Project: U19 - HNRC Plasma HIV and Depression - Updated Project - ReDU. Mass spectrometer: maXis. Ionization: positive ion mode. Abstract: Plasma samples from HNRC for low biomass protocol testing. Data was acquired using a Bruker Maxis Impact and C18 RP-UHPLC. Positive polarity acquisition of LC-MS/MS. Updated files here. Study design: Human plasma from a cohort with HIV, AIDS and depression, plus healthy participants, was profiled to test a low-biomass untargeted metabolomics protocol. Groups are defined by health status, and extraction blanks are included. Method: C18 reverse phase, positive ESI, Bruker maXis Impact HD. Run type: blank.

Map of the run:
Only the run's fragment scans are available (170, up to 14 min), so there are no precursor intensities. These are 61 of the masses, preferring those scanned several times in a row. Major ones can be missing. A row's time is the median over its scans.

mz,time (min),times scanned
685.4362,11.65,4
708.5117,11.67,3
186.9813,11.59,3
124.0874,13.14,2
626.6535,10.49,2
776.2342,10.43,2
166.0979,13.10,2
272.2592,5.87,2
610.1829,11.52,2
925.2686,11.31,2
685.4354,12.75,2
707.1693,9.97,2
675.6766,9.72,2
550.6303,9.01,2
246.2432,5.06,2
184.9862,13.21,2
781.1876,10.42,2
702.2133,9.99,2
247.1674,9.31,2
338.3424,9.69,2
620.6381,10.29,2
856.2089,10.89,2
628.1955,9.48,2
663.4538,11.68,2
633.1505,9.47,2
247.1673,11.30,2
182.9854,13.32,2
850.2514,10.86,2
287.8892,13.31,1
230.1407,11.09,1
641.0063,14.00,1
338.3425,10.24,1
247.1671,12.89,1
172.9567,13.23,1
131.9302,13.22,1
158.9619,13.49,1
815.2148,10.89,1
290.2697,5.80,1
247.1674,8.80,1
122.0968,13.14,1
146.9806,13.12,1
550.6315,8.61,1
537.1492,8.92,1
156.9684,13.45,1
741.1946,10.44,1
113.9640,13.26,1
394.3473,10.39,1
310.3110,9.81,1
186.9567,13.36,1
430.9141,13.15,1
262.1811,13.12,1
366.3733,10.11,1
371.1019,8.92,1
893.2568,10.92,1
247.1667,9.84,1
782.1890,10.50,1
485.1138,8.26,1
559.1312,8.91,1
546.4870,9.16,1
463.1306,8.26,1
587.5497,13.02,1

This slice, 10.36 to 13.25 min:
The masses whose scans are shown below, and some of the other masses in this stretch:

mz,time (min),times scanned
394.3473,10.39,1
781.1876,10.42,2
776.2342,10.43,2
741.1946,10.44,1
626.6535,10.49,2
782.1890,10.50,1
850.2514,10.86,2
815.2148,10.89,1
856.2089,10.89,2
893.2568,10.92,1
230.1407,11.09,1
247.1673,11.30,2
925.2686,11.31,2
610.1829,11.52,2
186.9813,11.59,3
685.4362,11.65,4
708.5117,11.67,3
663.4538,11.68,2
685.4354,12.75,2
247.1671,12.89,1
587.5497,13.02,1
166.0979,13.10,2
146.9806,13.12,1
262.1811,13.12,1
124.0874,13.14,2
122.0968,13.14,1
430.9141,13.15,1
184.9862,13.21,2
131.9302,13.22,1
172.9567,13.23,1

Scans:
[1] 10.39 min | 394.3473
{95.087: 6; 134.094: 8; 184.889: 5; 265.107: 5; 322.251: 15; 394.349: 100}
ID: Fragment formulas: 322.251 C23H32N+, 95.087 C7H11+. Likely DODPA, CC(C)(C)CC(C)(C)c1ccc(Nc2ccc(C(C)(C)CC(C)(C)C)cc2)cc1 (C28H43N, [M+H]+). Class: Benzene and substituted derivatives.
Candidates for C28H43N [M+H]+, with the chance of each:
  80% DODPA, CC(C)(C)CC(C)(C)c1ccc(Nc2ccc(C(C)(C)CC(C)(C)C)cc2)cc1
  20% something else

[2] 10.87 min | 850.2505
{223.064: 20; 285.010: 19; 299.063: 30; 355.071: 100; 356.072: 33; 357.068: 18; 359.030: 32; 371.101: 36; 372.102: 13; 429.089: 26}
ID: Likely siloxane background ion.

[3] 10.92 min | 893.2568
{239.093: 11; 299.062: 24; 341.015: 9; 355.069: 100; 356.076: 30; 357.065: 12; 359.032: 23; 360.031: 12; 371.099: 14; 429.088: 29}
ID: Likely siloxane background ion.

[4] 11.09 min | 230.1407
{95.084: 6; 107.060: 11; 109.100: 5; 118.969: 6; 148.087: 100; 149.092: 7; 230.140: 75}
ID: Assigned ions: 148.087 C8H10N3+, 109.100 C8H13+, 107.060 C6H7N2+. Ion formula probably C12H16N5+.

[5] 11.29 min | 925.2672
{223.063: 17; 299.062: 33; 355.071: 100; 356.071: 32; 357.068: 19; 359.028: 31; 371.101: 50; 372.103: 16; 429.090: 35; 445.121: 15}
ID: Likely siloxane background ion.

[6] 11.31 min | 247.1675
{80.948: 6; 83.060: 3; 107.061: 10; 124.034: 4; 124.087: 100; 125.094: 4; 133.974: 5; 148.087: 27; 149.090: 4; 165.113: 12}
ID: Ion formula probably C12H19N6+.

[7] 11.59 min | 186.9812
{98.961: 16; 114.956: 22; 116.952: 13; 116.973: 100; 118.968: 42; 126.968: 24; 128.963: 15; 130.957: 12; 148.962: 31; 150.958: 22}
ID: Likely inorganic or metal-containing ion.

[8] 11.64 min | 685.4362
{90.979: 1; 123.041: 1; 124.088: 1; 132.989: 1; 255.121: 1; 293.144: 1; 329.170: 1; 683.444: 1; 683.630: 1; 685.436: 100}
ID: Ion formula probably C42H63NaO4P+. Another ion of the same compound would help confirm this.

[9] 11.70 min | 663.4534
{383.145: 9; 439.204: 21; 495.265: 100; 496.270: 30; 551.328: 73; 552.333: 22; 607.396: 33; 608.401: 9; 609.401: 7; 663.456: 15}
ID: Fragments: 551.328 C34H48O4P+, 495.265 C30H40O4P+, 439.204 C26H32O4P+. [M+H]+, C42H63O4P, CC(C)(C)c1ccc(OP(=O)(Oc2ccc(C(C)(C)C)cc2C(C)(C)C)Oc2ccc(C(C)(C)C)cc2C(C)(C)C)c(C(C)(C)C)c1, Tris(2,4-di-tert-butylphenyl)phosphate [level 2]

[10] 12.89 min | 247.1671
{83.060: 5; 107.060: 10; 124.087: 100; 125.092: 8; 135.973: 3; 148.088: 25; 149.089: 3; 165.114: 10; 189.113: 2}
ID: Assigned product ions: 148.088 C8H10N3+, 124.087 C6H10N3+. Ion formula probably C12H19N6+.

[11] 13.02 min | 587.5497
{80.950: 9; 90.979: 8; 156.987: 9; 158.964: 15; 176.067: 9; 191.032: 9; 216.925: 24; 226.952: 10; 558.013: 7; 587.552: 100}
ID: Likely inorganic or metal-containing ion.

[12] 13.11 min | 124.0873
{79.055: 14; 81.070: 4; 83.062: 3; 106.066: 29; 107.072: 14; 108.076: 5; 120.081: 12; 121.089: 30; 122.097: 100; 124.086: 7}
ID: The ion is C6H10N3+. Possibly formed in the source. Much of the strong signal is not assigned to this ion.

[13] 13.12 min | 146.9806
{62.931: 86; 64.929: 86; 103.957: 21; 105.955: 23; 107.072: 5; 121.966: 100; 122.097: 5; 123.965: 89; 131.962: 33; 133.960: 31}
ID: Likely inorganic or metal-containing ion.

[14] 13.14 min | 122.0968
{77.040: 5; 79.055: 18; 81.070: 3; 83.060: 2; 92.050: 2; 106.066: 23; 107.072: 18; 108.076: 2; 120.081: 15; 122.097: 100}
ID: Precursor loses C2H7N to 77.040. Fragments: 106.066 C7H8N+, 79.055 C6H7+, 77.040 C6H5+. C8H12N+; most likely C8H11N as [M+H]+. No structure assigned.
Candidates for C8H11N [M+H]+, with the chance of each:
  21% 2,4,6-Trimethylpyridine, Cc1cc(C)nc(C)c1
  4% 3,5-Xylidine, Cc1cc(C)cc(N)c1
  3% 2,3-Xylidine, Cc1cccc(N)c1C
  3% 2,4-Dimethylaniline, Cc1ccc(N)c(C)c1
  69% something else

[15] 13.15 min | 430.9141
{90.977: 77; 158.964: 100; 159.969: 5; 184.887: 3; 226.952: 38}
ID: Likely salt cluster ion.

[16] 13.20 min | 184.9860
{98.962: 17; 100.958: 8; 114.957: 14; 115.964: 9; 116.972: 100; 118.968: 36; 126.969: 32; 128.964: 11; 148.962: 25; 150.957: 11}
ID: Likely inorganic or metal-containing ion.

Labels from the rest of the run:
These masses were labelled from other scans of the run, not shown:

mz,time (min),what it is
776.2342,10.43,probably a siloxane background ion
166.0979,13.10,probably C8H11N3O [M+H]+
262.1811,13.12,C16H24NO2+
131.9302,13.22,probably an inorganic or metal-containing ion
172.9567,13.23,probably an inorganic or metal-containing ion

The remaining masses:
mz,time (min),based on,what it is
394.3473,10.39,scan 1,"likely DODPA, C28H43N [M+H]+, usually a lab contaminant"
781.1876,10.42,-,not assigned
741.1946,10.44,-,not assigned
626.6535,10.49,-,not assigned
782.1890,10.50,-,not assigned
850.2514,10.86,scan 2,probably a siloxane background ion
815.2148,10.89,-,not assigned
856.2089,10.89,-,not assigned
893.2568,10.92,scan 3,probably a siloxane background ion
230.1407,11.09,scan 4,tentatively C12H16N5+
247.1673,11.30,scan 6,tentatively C12H19N6+
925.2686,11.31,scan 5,probably a siloxane background ion
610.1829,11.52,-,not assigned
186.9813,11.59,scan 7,probably an inorganic or metal-containing ion
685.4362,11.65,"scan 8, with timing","probably [M+Na]+ of the molecule that gives 663.4538 (putatively Tris(2,4-di-tert-butylphenyl)phosphate), usually a lab contaminant"
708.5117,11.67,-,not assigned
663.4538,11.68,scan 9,"putatively Tris(2,4-di-tert-butylphenyl)phosphate, C42H63O4P [M+H]+, usually a lab contaminant"
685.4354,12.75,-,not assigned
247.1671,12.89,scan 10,tentatively C12H19N6+
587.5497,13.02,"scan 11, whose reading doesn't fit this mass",not assigned
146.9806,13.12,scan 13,probably an inorganic or metal-containing ion
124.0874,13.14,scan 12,probably C6H10N3+ (the spectrum may be mixed)
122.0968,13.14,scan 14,probably C8H11N [M+H]+
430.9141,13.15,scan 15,probably a salt cluster ion
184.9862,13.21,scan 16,probably an inorganic or metal-containing ion

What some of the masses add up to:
- At 11.68 min, 2 masses probably come from one molecule, putatively Tris(2,4-di-tert-butylphenyl)phosphate (C42H63O4P), usually a lab contaminant: 663.4538 [M+H]+ and 685.4362 [M+Na]+.